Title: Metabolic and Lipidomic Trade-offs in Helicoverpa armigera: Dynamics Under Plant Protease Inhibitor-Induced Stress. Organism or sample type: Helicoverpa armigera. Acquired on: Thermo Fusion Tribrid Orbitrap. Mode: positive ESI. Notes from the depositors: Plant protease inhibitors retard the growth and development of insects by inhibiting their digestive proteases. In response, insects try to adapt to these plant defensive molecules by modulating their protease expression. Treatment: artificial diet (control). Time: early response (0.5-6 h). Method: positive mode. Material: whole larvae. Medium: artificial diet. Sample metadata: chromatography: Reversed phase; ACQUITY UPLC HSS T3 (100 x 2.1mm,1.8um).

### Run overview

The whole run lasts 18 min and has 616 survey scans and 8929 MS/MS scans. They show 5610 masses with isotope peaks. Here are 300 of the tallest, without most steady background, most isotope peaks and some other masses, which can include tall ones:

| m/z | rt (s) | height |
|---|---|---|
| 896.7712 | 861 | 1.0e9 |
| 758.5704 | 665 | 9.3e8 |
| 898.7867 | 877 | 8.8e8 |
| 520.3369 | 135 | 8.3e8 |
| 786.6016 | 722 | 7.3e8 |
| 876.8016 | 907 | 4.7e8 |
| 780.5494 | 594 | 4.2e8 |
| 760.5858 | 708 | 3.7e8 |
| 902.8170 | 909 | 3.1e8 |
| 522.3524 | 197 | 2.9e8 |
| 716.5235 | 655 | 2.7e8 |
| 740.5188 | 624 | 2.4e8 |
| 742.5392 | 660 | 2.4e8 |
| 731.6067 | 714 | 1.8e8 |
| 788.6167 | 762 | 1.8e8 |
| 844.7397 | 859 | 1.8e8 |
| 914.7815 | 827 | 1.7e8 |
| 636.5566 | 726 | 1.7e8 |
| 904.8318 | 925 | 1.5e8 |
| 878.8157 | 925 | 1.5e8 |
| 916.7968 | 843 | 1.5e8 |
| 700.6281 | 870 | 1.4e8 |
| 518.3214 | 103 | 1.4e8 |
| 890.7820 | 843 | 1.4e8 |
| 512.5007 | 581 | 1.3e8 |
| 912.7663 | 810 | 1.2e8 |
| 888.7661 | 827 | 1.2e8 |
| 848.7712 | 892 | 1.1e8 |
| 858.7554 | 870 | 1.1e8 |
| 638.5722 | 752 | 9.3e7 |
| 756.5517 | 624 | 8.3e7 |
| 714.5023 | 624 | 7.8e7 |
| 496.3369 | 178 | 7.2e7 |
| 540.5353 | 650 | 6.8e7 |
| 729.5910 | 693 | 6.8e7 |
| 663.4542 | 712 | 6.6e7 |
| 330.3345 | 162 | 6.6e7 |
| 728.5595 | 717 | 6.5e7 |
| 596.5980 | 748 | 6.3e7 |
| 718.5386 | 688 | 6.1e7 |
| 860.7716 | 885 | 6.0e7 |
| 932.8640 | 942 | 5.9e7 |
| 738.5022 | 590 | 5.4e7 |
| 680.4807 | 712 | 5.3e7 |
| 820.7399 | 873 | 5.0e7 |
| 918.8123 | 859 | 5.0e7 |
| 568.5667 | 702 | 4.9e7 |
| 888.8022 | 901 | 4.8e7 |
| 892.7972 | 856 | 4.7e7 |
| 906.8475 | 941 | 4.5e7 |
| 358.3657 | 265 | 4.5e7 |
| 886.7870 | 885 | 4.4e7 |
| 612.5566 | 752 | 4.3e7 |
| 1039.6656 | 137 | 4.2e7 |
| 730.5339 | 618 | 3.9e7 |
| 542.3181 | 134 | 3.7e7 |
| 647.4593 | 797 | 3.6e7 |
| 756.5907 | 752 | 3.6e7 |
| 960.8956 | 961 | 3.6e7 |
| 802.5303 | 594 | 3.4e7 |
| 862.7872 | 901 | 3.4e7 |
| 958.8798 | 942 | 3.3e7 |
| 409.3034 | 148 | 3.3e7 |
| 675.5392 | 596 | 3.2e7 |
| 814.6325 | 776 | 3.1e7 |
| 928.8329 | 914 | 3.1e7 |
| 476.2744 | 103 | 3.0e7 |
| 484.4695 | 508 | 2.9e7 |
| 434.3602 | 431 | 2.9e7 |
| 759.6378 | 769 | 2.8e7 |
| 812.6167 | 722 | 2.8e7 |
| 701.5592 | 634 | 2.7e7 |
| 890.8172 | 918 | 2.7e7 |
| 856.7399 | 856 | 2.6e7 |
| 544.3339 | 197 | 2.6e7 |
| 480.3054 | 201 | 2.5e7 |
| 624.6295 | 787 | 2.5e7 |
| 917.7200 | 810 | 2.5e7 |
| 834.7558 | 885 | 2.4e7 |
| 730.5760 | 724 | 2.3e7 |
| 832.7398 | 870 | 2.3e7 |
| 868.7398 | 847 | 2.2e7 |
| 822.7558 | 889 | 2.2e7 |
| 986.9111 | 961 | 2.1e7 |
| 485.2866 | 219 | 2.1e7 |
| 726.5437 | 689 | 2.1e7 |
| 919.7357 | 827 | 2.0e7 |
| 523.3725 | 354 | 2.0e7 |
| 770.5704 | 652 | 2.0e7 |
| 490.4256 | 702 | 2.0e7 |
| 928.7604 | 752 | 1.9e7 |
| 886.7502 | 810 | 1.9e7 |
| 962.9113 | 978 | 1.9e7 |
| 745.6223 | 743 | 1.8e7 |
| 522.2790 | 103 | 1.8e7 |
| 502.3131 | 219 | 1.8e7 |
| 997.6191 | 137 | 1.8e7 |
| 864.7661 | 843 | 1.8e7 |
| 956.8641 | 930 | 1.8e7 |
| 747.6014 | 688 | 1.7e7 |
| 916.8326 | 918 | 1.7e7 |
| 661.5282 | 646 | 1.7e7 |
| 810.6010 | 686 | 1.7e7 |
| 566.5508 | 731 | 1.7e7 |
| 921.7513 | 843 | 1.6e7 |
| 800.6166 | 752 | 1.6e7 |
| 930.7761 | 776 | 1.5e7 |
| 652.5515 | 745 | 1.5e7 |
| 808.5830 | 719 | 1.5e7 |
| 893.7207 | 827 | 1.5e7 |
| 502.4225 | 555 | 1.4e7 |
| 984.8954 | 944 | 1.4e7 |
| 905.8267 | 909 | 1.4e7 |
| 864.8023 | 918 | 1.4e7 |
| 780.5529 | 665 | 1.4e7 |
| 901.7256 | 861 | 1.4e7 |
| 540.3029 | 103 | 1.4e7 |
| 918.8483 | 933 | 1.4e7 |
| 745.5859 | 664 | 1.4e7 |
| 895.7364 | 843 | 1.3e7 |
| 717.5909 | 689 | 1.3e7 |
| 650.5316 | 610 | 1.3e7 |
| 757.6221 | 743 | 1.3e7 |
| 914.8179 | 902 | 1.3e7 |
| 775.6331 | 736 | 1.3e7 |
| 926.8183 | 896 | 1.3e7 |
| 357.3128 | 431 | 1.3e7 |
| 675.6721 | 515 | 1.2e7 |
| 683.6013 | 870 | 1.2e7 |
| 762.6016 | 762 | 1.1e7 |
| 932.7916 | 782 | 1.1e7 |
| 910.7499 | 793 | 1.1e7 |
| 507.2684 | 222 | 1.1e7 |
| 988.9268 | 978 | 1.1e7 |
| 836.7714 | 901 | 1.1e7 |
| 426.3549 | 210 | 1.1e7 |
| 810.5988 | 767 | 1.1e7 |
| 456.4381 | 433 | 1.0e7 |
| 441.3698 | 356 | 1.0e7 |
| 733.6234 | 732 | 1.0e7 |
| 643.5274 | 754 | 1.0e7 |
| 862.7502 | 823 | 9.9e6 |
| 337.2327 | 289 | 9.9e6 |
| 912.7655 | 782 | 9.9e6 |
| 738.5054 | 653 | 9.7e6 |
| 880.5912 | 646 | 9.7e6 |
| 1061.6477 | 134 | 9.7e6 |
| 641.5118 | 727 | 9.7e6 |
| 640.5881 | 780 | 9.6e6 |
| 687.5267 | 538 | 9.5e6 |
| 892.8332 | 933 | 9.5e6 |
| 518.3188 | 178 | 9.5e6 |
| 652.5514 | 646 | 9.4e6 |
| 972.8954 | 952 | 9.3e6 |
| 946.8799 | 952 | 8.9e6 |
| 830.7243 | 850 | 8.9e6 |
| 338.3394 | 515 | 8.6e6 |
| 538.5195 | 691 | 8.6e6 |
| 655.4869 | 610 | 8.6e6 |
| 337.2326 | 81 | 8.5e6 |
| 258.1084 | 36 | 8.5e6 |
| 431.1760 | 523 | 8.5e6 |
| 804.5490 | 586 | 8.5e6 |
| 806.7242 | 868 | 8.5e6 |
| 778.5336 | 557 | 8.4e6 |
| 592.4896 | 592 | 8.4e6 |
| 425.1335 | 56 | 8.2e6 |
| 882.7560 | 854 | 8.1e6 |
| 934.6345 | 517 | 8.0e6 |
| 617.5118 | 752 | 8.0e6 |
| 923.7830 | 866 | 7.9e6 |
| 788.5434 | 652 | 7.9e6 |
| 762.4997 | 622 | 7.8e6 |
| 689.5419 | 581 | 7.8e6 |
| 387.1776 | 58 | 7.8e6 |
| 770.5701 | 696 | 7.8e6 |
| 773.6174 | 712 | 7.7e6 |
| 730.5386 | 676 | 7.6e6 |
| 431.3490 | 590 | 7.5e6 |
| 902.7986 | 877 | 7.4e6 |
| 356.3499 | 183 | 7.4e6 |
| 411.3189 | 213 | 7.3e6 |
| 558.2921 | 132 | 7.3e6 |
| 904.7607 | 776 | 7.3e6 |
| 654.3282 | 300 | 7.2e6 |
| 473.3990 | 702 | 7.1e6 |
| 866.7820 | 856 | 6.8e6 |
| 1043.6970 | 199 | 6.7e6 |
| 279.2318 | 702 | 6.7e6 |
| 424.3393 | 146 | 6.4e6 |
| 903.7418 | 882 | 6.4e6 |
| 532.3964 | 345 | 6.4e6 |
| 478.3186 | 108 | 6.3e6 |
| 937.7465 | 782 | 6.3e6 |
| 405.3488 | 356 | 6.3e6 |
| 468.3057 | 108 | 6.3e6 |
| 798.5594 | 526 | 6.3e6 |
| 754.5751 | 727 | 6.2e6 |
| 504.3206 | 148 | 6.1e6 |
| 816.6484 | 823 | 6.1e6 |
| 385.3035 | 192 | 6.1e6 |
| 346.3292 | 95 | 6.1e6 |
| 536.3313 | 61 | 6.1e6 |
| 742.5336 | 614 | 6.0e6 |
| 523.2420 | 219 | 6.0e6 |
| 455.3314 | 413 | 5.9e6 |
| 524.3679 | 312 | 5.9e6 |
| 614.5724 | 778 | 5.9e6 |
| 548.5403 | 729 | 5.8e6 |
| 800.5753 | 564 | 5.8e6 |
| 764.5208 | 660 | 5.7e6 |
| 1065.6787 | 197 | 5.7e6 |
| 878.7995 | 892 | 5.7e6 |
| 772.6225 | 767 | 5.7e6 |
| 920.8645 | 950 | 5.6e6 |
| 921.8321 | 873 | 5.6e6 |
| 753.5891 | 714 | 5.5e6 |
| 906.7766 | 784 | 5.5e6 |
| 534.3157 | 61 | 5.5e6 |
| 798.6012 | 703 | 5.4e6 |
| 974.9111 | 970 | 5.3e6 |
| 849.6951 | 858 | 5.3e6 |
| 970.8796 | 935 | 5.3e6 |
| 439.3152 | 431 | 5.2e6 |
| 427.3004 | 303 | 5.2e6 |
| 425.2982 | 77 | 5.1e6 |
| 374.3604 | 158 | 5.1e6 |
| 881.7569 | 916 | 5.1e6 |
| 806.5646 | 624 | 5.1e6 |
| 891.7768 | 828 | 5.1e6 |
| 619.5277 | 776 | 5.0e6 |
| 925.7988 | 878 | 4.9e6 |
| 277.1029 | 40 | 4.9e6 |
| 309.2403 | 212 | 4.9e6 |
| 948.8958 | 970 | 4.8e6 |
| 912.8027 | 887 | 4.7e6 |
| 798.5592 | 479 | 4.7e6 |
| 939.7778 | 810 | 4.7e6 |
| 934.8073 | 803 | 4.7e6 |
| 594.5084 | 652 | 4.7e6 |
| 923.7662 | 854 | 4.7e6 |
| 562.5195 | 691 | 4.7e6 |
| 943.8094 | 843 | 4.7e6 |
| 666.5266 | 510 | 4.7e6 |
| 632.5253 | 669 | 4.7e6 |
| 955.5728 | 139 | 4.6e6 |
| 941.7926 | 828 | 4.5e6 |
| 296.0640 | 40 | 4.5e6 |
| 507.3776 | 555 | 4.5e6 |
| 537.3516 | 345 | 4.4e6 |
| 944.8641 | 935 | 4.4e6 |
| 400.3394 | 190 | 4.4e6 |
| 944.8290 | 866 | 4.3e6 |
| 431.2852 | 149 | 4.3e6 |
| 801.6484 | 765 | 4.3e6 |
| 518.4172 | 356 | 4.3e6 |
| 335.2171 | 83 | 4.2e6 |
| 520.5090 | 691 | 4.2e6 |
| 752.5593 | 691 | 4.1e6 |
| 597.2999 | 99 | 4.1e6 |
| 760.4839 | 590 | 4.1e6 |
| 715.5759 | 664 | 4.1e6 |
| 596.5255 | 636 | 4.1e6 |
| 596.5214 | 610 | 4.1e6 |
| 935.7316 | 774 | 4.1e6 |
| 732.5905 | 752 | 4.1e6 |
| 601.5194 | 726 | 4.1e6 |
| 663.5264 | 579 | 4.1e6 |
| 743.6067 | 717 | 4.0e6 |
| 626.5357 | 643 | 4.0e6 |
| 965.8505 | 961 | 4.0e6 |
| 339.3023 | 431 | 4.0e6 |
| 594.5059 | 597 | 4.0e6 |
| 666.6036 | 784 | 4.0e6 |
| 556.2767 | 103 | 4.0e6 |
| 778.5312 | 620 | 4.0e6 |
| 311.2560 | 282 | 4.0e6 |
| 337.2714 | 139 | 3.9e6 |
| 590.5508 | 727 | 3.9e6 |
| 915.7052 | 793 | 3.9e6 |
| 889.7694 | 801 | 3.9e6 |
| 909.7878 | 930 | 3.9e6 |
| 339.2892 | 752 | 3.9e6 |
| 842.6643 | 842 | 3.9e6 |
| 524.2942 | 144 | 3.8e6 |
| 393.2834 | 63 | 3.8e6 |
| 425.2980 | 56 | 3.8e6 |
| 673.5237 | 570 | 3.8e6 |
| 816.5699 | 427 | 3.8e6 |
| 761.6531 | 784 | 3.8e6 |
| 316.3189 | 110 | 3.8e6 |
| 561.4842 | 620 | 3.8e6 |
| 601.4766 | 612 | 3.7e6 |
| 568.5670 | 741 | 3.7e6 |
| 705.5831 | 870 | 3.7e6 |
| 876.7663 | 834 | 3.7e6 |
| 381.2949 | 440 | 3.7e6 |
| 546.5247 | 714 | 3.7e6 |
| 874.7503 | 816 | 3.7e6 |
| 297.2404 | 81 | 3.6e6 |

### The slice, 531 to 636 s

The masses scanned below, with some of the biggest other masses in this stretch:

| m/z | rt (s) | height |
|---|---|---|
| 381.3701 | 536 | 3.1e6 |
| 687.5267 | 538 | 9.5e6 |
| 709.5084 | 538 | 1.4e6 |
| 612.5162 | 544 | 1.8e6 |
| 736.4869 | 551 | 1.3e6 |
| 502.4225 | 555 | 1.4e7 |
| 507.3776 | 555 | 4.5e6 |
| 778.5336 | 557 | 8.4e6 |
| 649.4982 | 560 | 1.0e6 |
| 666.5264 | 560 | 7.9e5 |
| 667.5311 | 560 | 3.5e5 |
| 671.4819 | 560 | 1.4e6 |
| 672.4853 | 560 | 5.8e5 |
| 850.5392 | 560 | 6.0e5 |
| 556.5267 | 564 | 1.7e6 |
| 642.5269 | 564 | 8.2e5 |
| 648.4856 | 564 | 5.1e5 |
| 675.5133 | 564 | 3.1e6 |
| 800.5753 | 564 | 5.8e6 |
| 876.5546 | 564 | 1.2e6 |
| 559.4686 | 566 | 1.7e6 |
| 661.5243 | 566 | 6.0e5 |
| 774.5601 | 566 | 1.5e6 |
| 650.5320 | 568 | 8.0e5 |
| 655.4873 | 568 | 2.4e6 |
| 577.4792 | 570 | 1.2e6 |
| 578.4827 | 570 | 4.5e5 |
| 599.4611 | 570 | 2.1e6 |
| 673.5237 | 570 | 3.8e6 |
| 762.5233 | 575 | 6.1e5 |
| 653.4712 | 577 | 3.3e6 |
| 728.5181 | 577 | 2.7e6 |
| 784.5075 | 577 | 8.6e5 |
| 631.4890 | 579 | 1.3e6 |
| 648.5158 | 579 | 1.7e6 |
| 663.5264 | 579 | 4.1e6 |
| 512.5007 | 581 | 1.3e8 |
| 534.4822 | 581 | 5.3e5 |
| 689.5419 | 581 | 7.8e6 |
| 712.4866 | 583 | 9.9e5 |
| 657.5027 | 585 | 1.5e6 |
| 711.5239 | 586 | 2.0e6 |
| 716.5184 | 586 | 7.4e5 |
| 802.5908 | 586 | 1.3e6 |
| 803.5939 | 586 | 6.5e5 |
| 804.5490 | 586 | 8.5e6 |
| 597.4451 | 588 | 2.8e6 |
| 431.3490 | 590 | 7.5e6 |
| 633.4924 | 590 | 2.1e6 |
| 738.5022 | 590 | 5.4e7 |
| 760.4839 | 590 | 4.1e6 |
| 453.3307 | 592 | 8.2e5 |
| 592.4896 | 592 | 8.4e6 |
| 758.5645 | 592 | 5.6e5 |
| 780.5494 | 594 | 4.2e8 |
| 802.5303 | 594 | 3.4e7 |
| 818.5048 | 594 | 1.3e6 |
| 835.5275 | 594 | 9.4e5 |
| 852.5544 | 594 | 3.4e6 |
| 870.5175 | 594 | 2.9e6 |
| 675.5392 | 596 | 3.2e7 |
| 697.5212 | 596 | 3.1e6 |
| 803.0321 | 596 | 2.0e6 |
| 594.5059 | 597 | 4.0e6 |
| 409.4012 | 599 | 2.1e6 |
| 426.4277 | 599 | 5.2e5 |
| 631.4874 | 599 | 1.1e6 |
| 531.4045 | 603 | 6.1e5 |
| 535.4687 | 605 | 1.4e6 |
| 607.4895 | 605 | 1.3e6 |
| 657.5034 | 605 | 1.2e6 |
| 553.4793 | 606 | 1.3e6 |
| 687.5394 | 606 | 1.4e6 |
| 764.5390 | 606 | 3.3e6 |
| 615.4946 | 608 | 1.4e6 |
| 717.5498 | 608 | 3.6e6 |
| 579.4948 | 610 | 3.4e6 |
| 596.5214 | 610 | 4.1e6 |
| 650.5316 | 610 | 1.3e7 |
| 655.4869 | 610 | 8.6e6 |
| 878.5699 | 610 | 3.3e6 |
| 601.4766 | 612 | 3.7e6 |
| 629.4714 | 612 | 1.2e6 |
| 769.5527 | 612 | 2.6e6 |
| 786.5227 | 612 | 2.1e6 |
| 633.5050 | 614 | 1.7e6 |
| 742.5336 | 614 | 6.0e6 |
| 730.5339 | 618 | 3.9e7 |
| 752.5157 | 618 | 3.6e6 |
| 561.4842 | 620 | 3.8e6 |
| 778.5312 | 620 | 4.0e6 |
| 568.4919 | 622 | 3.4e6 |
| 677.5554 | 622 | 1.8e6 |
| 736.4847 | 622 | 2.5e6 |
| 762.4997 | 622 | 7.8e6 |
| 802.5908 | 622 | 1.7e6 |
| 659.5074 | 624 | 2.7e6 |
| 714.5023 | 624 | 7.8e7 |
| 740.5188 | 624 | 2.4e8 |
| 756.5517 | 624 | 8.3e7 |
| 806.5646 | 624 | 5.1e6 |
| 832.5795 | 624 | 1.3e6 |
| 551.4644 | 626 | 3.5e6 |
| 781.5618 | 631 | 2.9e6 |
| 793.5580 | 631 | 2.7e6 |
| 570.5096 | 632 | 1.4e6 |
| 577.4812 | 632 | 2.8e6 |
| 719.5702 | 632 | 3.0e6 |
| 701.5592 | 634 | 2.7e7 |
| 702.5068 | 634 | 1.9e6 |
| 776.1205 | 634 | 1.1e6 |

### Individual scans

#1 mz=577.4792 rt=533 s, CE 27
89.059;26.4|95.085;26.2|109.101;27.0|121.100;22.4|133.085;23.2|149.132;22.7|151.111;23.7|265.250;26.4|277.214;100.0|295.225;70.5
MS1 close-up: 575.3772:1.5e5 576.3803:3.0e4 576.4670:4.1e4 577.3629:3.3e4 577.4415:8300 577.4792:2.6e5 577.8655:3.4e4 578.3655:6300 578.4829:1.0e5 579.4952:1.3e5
Tentative composition C36H65O5+. Estimated probability 0.63.
Peaks:
  295.225 C18H31O3+
  277.214 C18H29O2+
  265.250 C18H33O+
  151.111 C10H15O+
  149.132 C11H17+
  121.100 C9H13+
  109.101 C8H13+
  95.085 C7H11+

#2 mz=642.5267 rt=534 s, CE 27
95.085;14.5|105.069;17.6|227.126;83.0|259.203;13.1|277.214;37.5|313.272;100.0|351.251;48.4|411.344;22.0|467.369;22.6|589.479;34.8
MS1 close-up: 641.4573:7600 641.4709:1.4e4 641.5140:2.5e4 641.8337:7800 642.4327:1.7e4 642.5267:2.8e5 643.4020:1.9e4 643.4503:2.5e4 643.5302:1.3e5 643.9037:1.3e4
Ion C37H72NO7+, likely [M+NH4]+ of C37H68O7; structure open. Estimated probability 0.71.
Peaks:
  589.479 C37H65O5+ (2 H2O + NH3 lost)
  467.369 C28H51O5+ (C9H21NO2 lost)
  411.344 C25H47O4+
  351.251 C21H35O4+
  313.272 C19H37O3+
  277.214 C18H29O2+
  259.203 C18H27O+
  227.126 C12H19O4+
  105.069 C8H9+
  95.085 C7H11+

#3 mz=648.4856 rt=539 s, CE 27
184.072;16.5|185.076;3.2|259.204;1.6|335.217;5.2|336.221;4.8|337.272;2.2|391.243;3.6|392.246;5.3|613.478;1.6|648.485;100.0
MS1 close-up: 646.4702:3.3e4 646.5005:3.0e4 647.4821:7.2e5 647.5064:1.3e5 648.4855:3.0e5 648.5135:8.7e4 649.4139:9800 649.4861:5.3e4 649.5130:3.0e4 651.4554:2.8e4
No annotation.

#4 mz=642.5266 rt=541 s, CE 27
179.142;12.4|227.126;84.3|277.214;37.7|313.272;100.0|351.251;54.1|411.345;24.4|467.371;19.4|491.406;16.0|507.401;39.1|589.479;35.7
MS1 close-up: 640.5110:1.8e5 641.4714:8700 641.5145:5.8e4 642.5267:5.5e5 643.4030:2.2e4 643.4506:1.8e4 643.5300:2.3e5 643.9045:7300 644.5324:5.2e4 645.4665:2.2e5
Ion C37H72NO7+, likely [M+NH4]+ of C37H68O7; structure open. Estimated probability 0.73.
Peaks:
  589.479 C37H65O5+ (2 H2O + NH3 lost)
  467.371 C28H51O5+ (C9H21NO2 lost)
  411.345 C25H47O4+
  351.251 C21H35O4+
  313.272 C19H37O3+
  277.214 C18H29O2+
  227.126 C12H19O4+
  179.142 C12H19O+

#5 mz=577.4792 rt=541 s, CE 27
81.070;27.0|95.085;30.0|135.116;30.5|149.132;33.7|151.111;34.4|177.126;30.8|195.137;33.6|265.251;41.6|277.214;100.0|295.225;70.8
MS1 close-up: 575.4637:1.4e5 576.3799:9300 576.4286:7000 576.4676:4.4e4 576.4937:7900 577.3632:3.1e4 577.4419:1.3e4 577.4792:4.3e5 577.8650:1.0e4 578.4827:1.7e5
Tentative composition C36H65O5+. Estimated probability 0.63.
Peaks:
  295.225 C18H31O3+
  277.214 C18H29O2+
  265.251 C18H33O+
  195.137 C12H19O2+
  177.126 C12H17O+
  151.111 C10H15O+
  149.132 C11H17+
  135.116 C10H15+
  95.085 C7H11+
  81.070 C6H9+

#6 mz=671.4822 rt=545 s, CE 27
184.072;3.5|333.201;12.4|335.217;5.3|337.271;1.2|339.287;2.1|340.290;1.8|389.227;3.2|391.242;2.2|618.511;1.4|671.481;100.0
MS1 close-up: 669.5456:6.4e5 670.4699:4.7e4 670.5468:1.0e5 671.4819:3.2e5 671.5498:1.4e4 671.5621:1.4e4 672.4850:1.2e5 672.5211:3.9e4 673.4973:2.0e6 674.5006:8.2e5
Tentative composition C39H68NaO7+.
Peaks:
  671.481 precursor
  333.201 C18H30NaO4+

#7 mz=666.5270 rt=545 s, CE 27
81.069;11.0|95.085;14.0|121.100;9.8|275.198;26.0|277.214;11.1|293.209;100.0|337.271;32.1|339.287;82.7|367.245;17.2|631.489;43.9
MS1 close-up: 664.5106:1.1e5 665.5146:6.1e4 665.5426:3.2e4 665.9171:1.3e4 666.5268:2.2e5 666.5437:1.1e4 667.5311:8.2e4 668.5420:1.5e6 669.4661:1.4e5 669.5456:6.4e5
Appears at about the same time as scan 6, and the two masses fit one molecule, C39H68O7, as [M+Na]+ there and [M+NH4]+ here. So this ion is probably C39H72NO7+.
Peaks:
  631.489 C39H67O6+ (H2O + NH3 lost)
  367.245 C21H35O5+
  339.287 C21H39O3+
  337.271 C21H37O3+
  293.209 C18H29O3+
  277.214 C18H29O2+
  275.198 C18H27O2+
  121.100 C9H13+
  95.085 C7H11+
  81.069 C6H9+

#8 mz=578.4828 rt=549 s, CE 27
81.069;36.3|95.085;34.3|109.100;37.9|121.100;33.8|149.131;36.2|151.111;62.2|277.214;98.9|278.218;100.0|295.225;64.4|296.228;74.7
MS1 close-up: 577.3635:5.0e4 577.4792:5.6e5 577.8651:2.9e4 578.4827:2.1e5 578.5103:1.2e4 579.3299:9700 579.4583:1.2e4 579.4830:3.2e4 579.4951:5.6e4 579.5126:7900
Tentative composition C36H65O5+. What was isolated is the M+1 isotope of that ion. Estimated probability 0.71.

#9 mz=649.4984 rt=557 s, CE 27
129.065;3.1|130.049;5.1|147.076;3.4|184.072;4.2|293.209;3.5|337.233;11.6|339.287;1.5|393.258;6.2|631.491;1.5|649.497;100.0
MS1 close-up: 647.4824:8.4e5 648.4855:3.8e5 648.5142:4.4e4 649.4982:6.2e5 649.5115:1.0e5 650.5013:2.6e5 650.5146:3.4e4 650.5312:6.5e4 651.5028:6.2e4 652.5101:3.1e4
This mass peaks at the same time as that of scan 6, and the two masses fit one molecule, C39H68O7, as [M+Na]+ there and [M+H]+ here. From this scan alone: Small ions: 130.049 C5H8NO3+.

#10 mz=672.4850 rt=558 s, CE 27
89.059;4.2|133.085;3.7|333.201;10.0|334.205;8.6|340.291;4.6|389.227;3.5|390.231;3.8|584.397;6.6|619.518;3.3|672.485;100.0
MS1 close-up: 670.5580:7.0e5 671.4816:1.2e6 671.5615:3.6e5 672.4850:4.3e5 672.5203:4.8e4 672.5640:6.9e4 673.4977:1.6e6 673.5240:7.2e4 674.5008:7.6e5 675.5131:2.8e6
Small ions: 89.059 C4H9O2+. Possible markers: 89.059 (polyethylene glycol unit).

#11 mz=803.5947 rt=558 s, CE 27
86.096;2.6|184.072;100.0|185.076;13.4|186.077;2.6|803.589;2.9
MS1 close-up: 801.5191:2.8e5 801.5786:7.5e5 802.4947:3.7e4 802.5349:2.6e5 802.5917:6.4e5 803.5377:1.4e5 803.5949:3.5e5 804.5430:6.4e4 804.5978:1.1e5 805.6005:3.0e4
Probably PC 36:2;O, C44H84NO9P, as [M+H]+. What was isolated is the M+1 isotope of that ion. Estimated probability 0.87.

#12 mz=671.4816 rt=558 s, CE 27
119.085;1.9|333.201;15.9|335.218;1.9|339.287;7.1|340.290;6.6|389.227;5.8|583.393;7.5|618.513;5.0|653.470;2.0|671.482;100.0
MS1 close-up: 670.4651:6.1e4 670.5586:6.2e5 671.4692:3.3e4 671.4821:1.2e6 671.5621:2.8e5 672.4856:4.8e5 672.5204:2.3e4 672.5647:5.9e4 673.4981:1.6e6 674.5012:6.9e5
This mass peaks at the same time as that of scan 7, and together they fit one molecule, C39H68O7, as [M+NH4]+ there and [M+Na]+ here. The ion is then C39H68NaO7+.
Peaks:
  671.482 precursor
  653.470 C39H66NaO6+ (H2O lost)
  583.393 C34H56NaO6+ (C5H12O lost)
  119.085 C9H11+

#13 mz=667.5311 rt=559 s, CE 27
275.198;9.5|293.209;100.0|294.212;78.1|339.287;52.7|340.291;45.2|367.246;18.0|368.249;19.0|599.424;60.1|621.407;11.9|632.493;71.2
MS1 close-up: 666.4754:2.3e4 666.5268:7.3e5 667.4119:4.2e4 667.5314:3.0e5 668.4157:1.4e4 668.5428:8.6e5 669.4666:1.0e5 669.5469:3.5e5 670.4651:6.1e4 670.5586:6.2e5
Tentative composition C39H72NO7+.

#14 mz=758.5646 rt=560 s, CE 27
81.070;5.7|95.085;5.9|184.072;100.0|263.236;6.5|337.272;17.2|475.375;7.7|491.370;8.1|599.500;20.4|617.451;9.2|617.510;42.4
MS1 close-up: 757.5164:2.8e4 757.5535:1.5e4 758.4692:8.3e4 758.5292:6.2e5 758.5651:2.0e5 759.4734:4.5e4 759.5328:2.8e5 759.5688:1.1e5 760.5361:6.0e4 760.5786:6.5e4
Ion C42H81NO8P+, likely [M+H]+ of C42H80NO8P; structure open. Estimated probability 0.71. The spectrum may be mixed.
Peaks:
  617.510 C39H69O5+
  617.451 C34H66O7P+ (C8H15NO lost)
  599.500 C39H67O4+
  491.370 C30H51O5+
  475.375 C30H51O4+
  337.272 C21H37O3+
  263.236 C18H31O+
  184.072 C5H15NO4P+
  95.085 C7H11+
  81.070 C6H9+

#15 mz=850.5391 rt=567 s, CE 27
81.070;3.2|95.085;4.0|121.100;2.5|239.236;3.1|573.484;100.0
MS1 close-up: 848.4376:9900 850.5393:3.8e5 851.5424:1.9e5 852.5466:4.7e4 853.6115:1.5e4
[M+NH4]+ of PI 34:3, C43H77O13P (rule-based lipid annotation).
Peaks:
  573.484 C37H65O4+

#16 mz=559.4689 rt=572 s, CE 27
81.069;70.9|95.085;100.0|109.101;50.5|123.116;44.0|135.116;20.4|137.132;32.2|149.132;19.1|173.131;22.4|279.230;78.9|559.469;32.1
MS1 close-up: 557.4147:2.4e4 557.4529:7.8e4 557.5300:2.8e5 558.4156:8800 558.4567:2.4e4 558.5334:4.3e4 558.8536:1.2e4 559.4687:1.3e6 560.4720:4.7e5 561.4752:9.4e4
This mass peaks at the same time as that of scan 1, and the two masses fit one molecule, C36H64O5, as [M+H]+ there and [M+H-H2O]+ here. That would make the ion C36H63O4+.
Peaks:
  559.469 precursor
  279.230 C18H31O2+
  173.131 C13H17+
  149.132 C11H17+
  137.132 C10H17+
  135.116 C10H15+
  123.116 C9H15+
  109.101 C8H13+
  95.085 C7H11+
  81.069 C6H9+

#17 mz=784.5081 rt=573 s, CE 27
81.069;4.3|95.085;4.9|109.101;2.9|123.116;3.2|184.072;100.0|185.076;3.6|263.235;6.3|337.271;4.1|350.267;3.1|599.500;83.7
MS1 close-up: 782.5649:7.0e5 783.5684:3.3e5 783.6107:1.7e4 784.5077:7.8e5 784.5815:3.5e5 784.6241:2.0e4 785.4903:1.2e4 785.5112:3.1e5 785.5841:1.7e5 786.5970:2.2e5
Lipid: PS 36:4 (C42H74NO10P, [M+H]+).
Peaks:
  599.500 C39H67O4+ (C3H8NO6P lost)
  337.271 C21H37O3+
  263.235 C18H31O+
  95.085 C7H11+
  81.069 C6H9+

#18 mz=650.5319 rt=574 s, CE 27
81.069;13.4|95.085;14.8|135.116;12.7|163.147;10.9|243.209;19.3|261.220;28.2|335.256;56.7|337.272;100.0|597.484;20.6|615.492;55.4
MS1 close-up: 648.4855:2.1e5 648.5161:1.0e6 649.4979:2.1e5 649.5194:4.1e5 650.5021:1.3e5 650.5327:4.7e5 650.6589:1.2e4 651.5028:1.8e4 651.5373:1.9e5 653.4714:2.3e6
Ion C39H72NO6+, likely [M+NH4]+ of C39H68O6; structure open. Estimated probability 0.99.
Peaks:
  615.492 C39H67O5+ (H2O + NH3 lost)
  597.484 C39H65O4+ (2 H2O + NH3 lost)
  337.272 C21H37O3+
  335.256 C21H35O3+
  261.220 C18H29O+
  243.209 C18H27+
  163.147 C12H19+
  135.116 C10H15+
  95.085 C7H11+
  81.069 C6H9+

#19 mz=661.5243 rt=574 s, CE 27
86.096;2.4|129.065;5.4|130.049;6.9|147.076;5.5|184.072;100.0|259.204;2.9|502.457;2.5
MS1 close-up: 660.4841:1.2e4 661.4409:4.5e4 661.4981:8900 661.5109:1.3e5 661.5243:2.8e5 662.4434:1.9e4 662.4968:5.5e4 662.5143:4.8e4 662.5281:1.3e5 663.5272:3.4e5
[M+H]+ of SM 31:1;O2, C36H73N2O6P (rule-based lipid annotation).
Peaks:
  184.072 C5H15NO4P+
  147.076 C5H11N2O3+
  130.049 C5H8NO3+
  129.065 C5H9N2O2+

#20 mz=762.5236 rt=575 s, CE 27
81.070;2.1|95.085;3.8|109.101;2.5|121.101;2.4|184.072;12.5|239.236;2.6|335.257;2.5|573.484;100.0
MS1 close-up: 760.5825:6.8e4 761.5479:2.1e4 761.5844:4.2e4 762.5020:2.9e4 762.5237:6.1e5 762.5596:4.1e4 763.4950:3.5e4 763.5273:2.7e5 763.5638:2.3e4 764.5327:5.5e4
Fragments are those of a phosphatidylglycerol (or its isomer BMP). Mass fits PG 34:3, C40H73O10P, as [M+NH4]+.
Peaks:
  573.484 C37H65O4+

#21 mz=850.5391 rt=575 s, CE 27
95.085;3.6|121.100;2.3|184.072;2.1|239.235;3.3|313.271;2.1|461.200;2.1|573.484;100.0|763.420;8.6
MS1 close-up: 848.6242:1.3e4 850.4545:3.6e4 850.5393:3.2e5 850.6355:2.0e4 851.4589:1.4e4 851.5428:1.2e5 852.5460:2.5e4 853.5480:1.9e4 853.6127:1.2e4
PI 34:3, C43H77O13P, [M+NH4]+; phosphatidylinositol by its class-specific fragments.
Peaks:
  573.484 C37H65O4+

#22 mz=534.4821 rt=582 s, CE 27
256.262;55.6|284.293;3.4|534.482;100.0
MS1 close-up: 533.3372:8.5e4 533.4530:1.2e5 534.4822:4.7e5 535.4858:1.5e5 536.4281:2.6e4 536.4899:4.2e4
Tentative composition C32H65NNaO3+. This ion alone may not settle the call. Estimated probability 0.77.
Peaks:
  534.482 precursor
  284.293 C18H38NO+
  256.262 C16H34NO+

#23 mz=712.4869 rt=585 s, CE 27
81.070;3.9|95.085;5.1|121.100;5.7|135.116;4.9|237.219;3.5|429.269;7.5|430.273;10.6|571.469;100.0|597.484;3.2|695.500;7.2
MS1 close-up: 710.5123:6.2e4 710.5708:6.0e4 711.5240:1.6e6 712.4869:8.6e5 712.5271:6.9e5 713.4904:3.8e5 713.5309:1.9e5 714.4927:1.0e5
Ion C39H71NO8P+, likely [M+H]+ of C39H70NO8P; structure open. Estimated probability 0.98. Class: Glycerophospholipids.
Peaks:
  571.469 C37H63O4+ (C2H8NO4P lost)
  430.273 C22H41NO5P+
  135.116 C10H15+
  121.100 C9H13+
  95.085 C7H11+

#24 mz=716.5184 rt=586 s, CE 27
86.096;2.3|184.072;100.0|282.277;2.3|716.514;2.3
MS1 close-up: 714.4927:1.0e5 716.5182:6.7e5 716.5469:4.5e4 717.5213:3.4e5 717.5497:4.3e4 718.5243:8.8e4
Composition C39H75NO8P+; not identified further. Estimated probability 0.97.
Peaks:
  716.514 precursor
  184.072 C5H15NO4P+

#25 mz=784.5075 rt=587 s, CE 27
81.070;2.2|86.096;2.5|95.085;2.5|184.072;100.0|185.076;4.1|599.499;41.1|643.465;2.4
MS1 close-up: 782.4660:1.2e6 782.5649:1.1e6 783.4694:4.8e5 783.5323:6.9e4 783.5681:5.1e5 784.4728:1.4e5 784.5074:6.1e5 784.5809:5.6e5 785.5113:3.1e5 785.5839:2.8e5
Ion C42H75NO10P+, likely [M+H]+ of C42H74NO10P; structure open. Estimated probability 0.96.
Peaks:
  599.499 C39H67O4+ (C3H8NO6P lost)
  184.072 C5H15NO4P+

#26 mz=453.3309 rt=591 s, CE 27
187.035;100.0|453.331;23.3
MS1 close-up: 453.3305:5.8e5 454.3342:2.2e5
Composition C28H46NaO3+; not identified further. This ion alone may not settle the call. Estimated probability 0.94.
Peaks:
  453.331 precursor
  187.035 C9H8NaO3+

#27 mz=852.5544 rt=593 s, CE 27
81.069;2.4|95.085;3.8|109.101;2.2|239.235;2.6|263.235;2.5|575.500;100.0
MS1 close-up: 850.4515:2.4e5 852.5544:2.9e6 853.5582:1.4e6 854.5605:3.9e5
Ion C43H83NO13P+, likely [M+NH4]+ of C43H79O13P; structure open. Estimated probability 0.99.
Peaks:
  575.500 C37H67O4+

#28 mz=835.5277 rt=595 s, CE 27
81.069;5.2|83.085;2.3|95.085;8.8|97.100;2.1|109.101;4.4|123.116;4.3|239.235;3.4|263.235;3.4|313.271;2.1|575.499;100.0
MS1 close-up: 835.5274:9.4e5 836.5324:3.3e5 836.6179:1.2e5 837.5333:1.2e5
Comes out with scan 27, and together they fit one molecule, C43H79O13P, as [M+NH4]+ there and [M+H]+ here. Probably PI 34:2, C43H79O13P, as [M+H]+. This ion alone may not settle the call. Estimated probability 0.85.
Peaks:
  575.499 C37H67O4+
  123.116 C9H15+
  109.101 C8H13+
  95.085 C7H11+
  81.069 C6H9+

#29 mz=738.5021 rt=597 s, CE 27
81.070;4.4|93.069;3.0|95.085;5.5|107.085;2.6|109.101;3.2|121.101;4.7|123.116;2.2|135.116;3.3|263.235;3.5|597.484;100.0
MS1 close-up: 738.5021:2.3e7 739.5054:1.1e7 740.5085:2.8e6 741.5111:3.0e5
Elutes with scan 24, and the two masses fit one molecule, C39H74NO8P, as [M+H]+ there and [M+Na]+ here. Going by this scan only: Composition C41H73NO8P+; not identified further. Estimated probability 1.00.
Peaks:
  597.484 C39H65O4+ (C2H8NO4P lost)
  121.101 C9H13+
  95.085 C7H11+
  81.070 C6H9+

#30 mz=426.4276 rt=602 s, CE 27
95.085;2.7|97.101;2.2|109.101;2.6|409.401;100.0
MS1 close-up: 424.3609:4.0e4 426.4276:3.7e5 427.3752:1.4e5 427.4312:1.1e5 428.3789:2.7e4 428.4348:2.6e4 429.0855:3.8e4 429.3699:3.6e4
Ion C27H56NO2+, likely [M+NH4]+ of C27H52O2; structure open. Estimated probability 0.97.
Structure candidates for C27H52O2 [M+NH4]+, most likely first:
  2,4,6-trimethyltetracos-2-enoic acid, CCCCCCCCCCCCCCCCCCC(C)CC(C)C=C(C)C(=O)O 6%
  something else 94%
Peaks:
  409.401 C27H53O2+ (NH3 lost)

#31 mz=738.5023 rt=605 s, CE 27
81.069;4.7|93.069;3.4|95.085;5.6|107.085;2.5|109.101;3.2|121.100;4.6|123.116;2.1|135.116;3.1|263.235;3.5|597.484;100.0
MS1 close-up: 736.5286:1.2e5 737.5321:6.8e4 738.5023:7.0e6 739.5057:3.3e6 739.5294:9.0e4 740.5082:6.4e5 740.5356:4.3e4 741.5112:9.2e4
This mass peaks at the same time as that of scan 24, and together they fit one molecule, C39H74NO8P, as [M+H]+ there and [M+Na]+ here. From this scan alone: Composition C41H73NO8P+; not identified further. Estimated probability 1.00.
Peaks:
  597.484 C39H65O4+ (C2H8NO4P lost)
  121.100 C9H13+
  95.085 C7H11+
  81.069 C6H9+

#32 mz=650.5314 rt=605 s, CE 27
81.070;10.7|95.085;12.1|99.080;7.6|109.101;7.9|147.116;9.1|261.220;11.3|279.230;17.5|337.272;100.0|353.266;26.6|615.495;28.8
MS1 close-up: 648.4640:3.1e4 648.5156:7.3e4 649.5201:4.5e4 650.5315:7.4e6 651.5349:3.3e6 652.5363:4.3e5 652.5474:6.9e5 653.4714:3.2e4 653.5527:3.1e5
Ion C39H72NO6+, likely [M+NH4]+ of C39H68O6; structure open. Estimated probability 0.99.
Peaks:
  615.495 C39H67O5+ (H2O + NH3 lost)
  353.266 C21H37O4+
  337.272 C21H37O3+
  279.230 C18H31O2+
  261.220 C18H29O+
  147.116 C11H15+
  109.101 C8H13+
  99.080 C6H11O+
  95.085 C7H11+
  81.070 C6H9+

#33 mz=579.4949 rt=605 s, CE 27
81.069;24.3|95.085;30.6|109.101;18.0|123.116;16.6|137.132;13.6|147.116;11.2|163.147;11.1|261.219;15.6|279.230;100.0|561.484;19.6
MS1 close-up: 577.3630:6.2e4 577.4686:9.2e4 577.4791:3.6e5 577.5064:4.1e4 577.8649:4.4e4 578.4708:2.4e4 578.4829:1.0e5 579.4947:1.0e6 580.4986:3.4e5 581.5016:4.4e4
Ion C36H67O5+, likely [M+H]+ of C36H66O5; structure open. Estimated probability 0.93.
Structure candidates for C36H66O5 [M+H]+, most likely first:
  CCCCCCC(O)CC=CCCCCCCCC(=O)OC(CC=CCCCCCCCC(=O)O)CCCCCC 14%
  CCCCCCC(CCCCCCCCCCC(=O)O)OC(=O)CCCCCCCC=CCC1OC1CCCCC (in silico) 7%
  CCCCCC=CCC(CCCCCCCCC(=O)O)OC(CC=CCCCCC)CCCCCCCCC(=O)O 5%
  CCCCCC=CCCC(CCCCCCCC(=O)O)OC(CCC=CCCCCC)CCCCCCCC(=O)O 3%
  something else 71%
Peaks:
  561.484 C36H65O4+ (H2O lost)
  279.230 C18H31O2+
  261.219 C18H29O+
  163.147 C12H19+
  147.116 C11H15+
  137.132 C10H17+
  123.116 C9H15+
  109.101 C8H13+
  95.085 C7H11+
  81.069 C6H9+

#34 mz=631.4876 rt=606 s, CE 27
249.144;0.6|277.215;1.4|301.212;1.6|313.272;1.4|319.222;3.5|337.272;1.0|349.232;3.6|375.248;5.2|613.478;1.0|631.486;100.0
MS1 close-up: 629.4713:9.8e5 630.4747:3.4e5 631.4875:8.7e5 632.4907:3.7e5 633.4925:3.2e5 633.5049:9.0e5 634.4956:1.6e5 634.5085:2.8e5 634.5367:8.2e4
Ion C37H68NaO6+, likely [M+Na]+ of C37H68O6; structure open. Estimated probability 0.99.
Peaks:
  631.486 precursor
  613.478 C37H66NaO5+ (H2O lost)
  375.248 C21H36NaO4+
  313.272 C19H37O3+
  301.212 C18H30NaO2+
  277.215 C18H29O2+
  249.144 C13H22NaO3+

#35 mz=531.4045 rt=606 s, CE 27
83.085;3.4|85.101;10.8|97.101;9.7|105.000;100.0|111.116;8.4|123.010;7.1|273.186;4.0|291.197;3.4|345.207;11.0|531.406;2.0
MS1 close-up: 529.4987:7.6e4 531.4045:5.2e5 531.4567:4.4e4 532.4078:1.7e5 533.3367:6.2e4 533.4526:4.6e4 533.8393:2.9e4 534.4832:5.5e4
Level 3: C30H58O5S | [M+H]+ | CCCCCC(O)CCCCCCOC(=O)CCSCCC(=O)OCCCCCCCCCCCC or isomer Chain, branch and double-bond positions are not determined.
Peaks:
  531.406 precursor
  345.207 C18H33O4S+ (C12H26O lost)
  291.197 C15H31O3S+
  273.186 C15H29O2S+
  123.010 C3H7O3S+
  111.116 C8H15+
  105.000 C3H5O2S+
  97.101 C7H13+
  85.101 C6H13+
  83.085 C6H11+

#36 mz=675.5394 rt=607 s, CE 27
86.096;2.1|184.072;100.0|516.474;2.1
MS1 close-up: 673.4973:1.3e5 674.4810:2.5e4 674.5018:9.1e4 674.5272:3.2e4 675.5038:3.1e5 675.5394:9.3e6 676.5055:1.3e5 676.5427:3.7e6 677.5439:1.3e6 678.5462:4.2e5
Lipid SM 32:1;O2 (C37H75N2O6P, [M+H]+); chains and positions are not fixed. Estimated probability 1.00.
Peaks:
  184.072 C5H15NO4P+

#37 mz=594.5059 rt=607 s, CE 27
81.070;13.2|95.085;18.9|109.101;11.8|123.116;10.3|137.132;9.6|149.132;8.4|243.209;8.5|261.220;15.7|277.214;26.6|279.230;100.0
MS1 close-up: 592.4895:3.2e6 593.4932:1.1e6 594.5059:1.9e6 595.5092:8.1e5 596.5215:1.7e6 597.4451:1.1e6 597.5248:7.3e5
Ion C36H68NO5+, likely [M+NH4]+ of C36H64O5; structure open. Estimated probability 0.97.
Peaks:
  279.230 C18H31O2+
  277.214 C18H29O2+
  261.220 C18H29O+
  243.209 C18H27+
  149.132 C11H17+
  137.132 C10H17+
  123.116 C9H15+
  109.101 C8H13+
  95.085 C7H11+
  81.070 C6H9+

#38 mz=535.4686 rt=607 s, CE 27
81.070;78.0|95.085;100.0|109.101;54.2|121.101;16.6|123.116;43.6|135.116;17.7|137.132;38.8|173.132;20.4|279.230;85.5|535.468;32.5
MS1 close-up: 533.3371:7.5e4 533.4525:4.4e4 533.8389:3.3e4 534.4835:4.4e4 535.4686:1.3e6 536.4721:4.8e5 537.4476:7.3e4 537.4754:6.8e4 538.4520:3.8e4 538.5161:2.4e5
Composition C34H63O4+; not identified further. Estimated probability 0.92.
Peaks:
  535.468 precursor
  279.230 C18H31O2+
  173.132 C13H17+
  137.132 C10H17+
  135.116 C10H15+
  123.116 C9H15+
  121.101 C9H13+
  109.101 C8H13+
  95.085 C7H11+
  81.070 C6H9+

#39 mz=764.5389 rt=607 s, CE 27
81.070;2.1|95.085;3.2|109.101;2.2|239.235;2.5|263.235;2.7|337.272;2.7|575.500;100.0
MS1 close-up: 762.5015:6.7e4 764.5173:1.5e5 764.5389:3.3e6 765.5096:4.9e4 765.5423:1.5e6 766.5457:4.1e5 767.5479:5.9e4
Ion C40H79NO10P+, likely [M+NH4]+ of C40H75O10P; structure open. Estimated probability 0.97.
Peaks:
  575.500 C37H67O4+

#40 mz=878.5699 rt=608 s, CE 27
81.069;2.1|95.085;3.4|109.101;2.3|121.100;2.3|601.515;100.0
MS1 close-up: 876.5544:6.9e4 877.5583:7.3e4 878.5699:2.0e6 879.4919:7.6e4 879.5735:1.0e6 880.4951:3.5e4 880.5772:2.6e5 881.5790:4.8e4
Ion C45H85NO13P+, likely [M+NH4]+ of C45H81O13P; structure open. Estimated probability 0.98. Class: Glycerophospholipids.
Peaks:
  601.515 C39H69O4+

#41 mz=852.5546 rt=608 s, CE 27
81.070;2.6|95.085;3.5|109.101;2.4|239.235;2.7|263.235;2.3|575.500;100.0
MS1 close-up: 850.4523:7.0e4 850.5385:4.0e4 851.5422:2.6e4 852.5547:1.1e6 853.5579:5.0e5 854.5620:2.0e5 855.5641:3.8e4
This mass peaks at the same time as that of scan 28, and together they fit one molecule, C43H79O13P, as [M+H]+ there and [M+NH4]+ here. phosphatidylinositol; PI 34:2; C43H79O13P; [M+NH4]+.
Peaks:
  575.500 C37H67O4+

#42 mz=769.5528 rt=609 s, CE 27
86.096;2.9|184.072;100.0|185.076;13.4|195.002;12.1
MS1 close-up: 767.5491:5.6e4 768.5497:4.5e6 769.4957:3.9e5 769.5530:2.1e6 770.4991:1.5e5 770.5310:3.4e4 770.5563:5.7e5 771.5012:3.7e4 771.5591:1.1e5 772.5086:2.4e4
Ion C42H78N2O8P+, likely [M+NH4]+ of C42H74NO8P; structure open. Estimated probability 0.71. Class: Glycerophospholipids.
Peaks:
  184.072 C5H15NO4P+

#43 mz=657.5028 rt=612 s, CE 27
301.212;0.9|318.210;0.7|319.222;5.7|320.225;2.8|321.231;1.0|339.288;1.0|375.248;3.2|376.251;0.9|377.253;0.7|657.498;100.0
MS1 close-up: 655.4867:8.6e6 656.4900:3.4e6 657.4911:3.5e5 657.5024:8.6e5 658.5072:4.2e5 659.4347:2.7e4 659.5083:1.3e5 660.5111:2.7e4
Tentative composition C39H70NaO6+.
Peaks:
  657.498 precursor
  301.212 C18H30NaO2+

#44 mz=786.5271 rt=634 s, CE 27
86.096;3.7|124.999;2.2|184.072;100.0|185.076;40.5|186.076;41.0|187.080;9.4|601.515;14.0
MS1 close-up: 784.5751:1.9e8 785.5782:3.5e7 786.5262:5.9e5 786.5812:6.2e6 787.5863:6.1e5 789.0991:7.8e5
Probably PS 36:3, C42H76NO10P, as [M+H]+. This scan alone may not settle the call. Estimated probability 0.77. The spectrum may be mixed.
Peaks:
  601.515 C39H69O4+ (C3H8NO6P lost)
  186.076 C8H12NO4+
  184.072 C5H15NO4P+

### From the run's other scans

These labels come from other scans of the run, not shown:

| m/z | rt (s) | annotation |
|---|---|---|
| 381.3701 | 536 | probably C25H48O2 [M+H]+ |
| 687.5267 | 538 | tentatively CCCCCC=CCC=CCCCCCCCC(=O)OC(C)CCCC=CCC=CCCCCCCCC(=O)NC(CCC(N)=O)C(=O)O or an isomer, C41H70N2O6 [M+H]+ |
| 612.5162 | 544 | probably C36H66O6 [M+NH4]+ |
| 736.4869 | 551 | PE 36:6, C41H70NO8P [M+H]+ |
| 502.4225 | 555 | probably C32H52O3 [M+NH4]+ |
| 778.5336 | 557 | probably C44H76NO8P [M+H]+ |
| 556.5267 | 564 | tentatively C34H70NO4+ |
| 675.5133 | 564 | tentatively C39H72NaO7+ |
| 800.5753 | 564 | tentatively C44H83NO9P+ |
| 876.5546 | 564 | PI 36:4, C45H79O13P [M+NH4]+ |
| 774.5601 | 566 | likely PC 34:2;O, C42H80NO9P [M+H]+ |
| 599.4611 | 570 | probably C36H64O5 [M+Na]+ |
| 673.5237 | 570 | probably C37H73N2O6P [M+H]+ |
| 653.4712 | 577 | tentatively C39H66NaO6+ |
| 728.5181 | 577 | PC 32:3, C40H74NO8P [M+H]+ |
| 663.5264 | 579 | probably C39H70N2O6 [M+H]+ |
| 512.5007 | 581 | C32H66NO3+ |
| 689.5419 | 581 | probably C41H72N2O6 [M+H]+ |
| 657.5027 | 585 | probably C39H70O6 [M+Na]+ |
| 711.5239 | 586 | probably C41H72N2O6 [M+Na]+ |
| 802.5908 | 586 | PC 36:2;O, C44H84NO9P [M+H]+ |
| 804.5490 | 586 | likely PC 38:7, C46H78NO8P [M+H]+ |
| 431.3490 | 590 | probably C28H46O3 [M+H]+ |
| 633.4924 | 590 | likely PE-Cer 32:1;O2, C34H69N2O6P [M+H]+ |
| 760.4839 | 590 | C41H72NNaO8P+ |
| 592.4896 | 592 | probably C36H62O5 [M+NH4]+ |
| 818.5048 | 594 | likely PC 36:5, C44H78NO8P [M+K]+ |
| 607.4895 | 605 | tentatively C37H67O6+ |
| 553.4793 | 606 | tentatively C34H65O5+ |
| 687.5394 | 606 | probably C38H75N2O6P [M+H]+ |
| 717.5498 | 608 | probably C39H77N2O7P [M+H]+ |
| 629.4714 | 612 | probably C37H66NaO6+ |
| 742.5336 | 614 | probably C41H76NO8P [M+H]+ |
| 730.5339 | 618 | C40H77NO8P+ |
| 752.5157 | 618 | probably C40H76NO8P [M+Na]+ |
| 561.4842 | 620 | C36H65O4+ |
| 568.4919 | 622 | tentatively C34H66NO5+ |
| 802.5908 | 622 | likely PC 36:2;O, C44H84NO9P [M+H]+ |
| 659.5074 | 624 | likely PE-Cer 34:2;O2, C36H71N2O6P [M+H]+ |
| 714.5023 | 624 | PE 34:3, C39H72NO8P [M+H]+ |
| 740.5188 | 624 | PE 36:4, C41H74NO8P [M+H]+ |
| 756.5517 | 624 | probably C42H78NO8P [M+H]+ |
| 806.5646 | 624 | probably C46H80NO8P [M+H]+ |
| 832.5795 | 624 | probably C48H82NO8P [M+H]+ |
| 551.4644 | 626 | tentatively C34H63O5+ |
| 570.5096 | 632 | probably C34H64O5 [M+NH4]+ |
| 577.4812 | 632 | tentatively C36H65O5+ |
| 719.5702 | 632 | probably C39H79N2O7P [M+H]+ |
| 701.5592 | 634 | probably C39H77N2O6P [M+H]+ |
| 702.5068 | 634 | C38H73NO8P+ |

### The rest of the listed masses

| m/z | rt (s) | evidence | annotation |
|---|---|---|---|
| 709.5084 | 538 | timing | probably [M+Na]+ of the molecule that gives 687.5267 (C41H70N2O6) |
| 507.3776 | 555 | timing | probably [M+Na]+ of the molecule that gives 502.4225 (C32H52O3) |
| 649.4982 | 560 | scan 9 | unknown |
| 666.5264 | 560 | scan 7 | probably C39H68O7 [M+NH4]+ |
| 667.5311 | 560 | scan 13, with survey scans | probably an isotope peak of 666.5264 |
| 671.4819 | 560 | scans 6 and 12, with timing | probably [M+Na]+ of the molecule that gives 666.5264 (C39H68O7) |
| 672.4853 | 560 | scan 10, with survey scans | probably an isotope peak of 671.4819 |
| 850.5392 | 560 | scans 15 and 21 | PI 34:3, C43H77O13P [M+NH4]+ |
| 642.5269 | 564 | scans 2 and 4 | probably C37H68O7 [M+NH4]+ |
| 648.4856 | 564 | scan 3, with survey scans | probably an isotope peak of 647.4823 |
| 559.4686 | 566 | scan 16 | C36H63O4+ |
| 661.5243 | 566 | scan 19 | SM 31:1;O2, C36H73N2O6P [M+H]+ |
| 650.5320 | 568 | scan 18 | probably C39H68O6 [M+NH4]+ |
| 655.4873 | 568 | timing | probably [M+Na]+ of the molecule that gives 650.5320 (C39H68O6) |
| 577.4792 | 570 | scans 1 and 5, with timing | probably [M+H]+ of the molecule that gives 599.4611 (C36H64O5) |
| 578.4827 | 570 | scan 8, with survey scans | probably an isotope peak of 577.4792 |
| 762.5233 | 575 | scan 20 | PG 34:3 or its isomer BMP, C40H73O10P [M+NH4]+ |
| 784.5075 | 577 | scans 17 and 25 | PS 36:4, C42H74NO10P [M+H]+ |
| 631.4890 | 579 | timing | probably [M+H]+ of the molecule that gives 653.4712 (tentatively C39H66O6) |
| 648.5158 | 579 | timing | probably [M+NH4]+ of the molecule that gives 653.4712 (tentatively C39H66O6) |
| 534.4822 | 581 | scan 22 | tentatively C32H65NNaO3+ |
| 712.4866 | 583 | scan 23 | probably C39H70NO8P [M+H]+ |
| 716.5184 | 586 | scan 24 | C39H75NO8P+ |
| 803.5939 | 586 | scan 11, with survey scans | probably an isotope peak of 802.5908 |
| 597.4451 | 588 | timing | probably [M+Na]+ of the molecule that gives 592.4896 (C36H62O5) |
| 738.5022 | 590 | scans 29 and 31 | C41H73NO8P+ |
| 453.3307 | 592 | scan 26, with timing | probably [M+Na]+ of the molecule that gives 431.3490 (C28H46O3) |
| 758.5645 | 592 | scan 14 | probably C42H80NO8P [M+H]+ (the spectrum may be mixed) |
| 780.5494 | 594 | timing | probably [M+H]+ of the molecule that gives 818.5048 (likely PC 36:5) |
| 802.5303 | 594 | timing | probably [M+Na]+ of the molecule that gives 818.5048 (likely PC 36:5) |
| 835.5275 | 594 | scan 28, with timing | probably [M+H]+ of the molecule that gives 852.5544 (PI 34:2) |
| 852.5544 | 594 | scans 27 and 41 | PI 34:2, C43H79O13P [M+NH4]+ |
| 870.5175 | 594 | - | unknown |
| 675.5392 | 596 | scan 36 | SM 32:1;O2, C37H75N2O6P [M+H]+ |
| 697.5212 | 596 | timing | probably [M+Na]+ of the molecule that gives 675.5392 (SM 32:1;O2) |
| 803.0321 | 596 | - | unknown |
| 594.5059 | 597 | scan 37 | probably C36H64O5 [M+NH4]+ |
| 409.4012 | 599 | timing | probably [M+H]+ of the molecule that gives 426.4277 (C27H52O2) |
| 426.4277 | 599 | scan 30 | probably C27H52O2 [M+NH4]+ |
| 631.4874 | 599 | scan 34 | probably C37H68O6 [M+Na]+ |
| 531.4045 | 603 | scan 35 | tentatively CCCCCCCCCCCCOC(=O)CCSCCC(=O)OCCCCCCC(O)CCCCC or an isomer, C30H58O5S [M+H]+, usually a lab contaminant |
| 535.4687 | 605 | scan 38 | C34H63O4+ |
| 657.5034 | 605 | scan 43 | tentatively C39H70NaO6+ |
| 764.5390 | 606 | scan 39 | probably C40H75O10P [M+NH4]+ |
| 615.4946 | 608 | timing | probably [M+H-H2O]+ of the molecule that gives 650.5316 (C39H68O6) |
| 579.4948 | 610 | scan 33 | probably C36H66O5 [M+H]+ |
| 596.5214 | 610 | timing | probably [M+NH4]+ of the molecule that gives 579.4948 (C36H66O5) |
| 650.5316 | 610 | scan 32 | probably C39H68O6 [M+NH4]+ |
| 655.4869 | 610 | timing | probably [M+Na]+ of the molecule that gives 650.5316 (C39H68O6) |
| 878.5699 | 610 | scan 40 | probably C45H81O13P [M+NH4]+ |
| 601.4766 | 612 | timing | probably [M+Na]+ of the molecule that gives 579.4948 (C36H66O5) |
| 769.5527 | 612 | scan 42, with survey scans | probably an isotope peak of 768.5493, and not the ion that its scan alone suggests |
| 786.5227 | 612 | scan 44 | likely PS 36:3, C42H76NO10P [M+H]+ (the spectrum may be mixed) |
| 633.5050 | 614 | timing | probably [M+H]+ of the molecule that gives 650.5316 (C39H68O6) |
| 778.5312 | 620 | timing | probably [M+Na]+ of the molecule that gives 756.5517 (C42H78NO8P) |
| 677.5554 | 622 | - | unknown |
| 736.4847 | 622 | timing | probably [M+Na]+ of the molecule that gives 714.5023 (PE 34:3) |
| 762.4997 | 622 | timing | probably [M+Na]+ of the molecule that gives 740.5188 (PE 36:4) |
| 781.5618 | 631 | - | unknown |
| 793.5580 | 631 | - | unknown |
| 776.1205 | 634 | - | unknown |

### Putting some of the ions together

- At 538 s, 2 masses probably come from one molecule, tentatively CCCCCC=CCC=CCCCCCCCC(=O)OC(C)CCCC=CCC=CCCCCCCCC(=O)NC(CCC(N)=O)C(=O)O or an isomer (C41H70N2O6): 687.5267 [M+H]+ and 709.5084 [M+Na]+.
- At 555 s, 2 masses probably come from one molecule, C32H52O3: 502.4225 [M+NH4]+ and 507.3776 [M+Na]+.
- At 560 s, 2 masses probably come from one molecule, C39H68O7: 666.5264 [M+NH4]+ and 671.4819 [M+Na]+.
- At 568 s, 2 masses probably come from one molecule, C39H68O6: 650.5320 [M+NH4]+ and 655.4873 [M+Na]+.
- At 570 s, 2 masses probably come from one molecule, C36H64O5: 599.4611 [M+Na]+ and 577.4792 [M+H]+.
- At 577 s, 3 masses probably come from one molecule, C39H66O6: 653.4712 [M+Na]+, 631.4890 [M+H]+ and 648.5158 [M+NH4]+.
- At 590 s, 2 masses probably come from one molecule, C28H46O3: 431.3490 [M+H]+ and 453.3307 [M+Na]+.
- At 592 s, 2 masses probably come from one molecule, C36H62O5: 592.4896 [M+NH4]+ and 597.4451 [M+Na]+.
- At 594 s, 2 masses probably come from one molecule, PI 34:2 (C43H79O13P): 852.5544 [M+NH4]+ and 835.5275 [M+H]+.
- At 594 s, 3 masses probably come from one molecule, likely PC 36:5 (C44H78NO8P): 818.5048 [M+K]+, 780.5494 [M+H]+ and 802.5303 [M+Na]+.
- At 596 s, 2 masses probably come from one molecule, SM 32:1;O2 (C37H75N2O6P): 675.5392 [M+H]+ and 697.5212 [M+Na]+.
- At 599 s, 2 masses probably come from one molecule, C27H52O2: 426.4277 [M+NH4]+ and 409.4012 [M+H]+.
- At 610 s, 4 masses probably come from one molecule, C39H68O6: 650.5316 [M+NH4]+, 633.5050 [M+H]+, 655.4869 [M+Na]+ and 615.4946 [M+H-H2O]+.
- At 610 s, 3 masses probably come from one molecule, C36H66O5: 579.4948 [M+H]+, 601.4766 [M+Na]+ and 596.5214 [M+NH4]+.
- At 624 s, 2 masses probably come from one molecule, PE 36:4 (C41H74NO8P): 740.5188 [M+H]+ and 762.4997 [M+Na]+.
- At 624 s, 2 masses probably come from one molecule, PE 34:3 (C39H72NO8P): 714.5023 [M+H]+ and 736.4847 [M+Na]+.
- At 624 s, 2 masses probably come from one molecule, C42H78NO8P: 756.5517 [M+H]+ and 778.5312 [M+Na]+.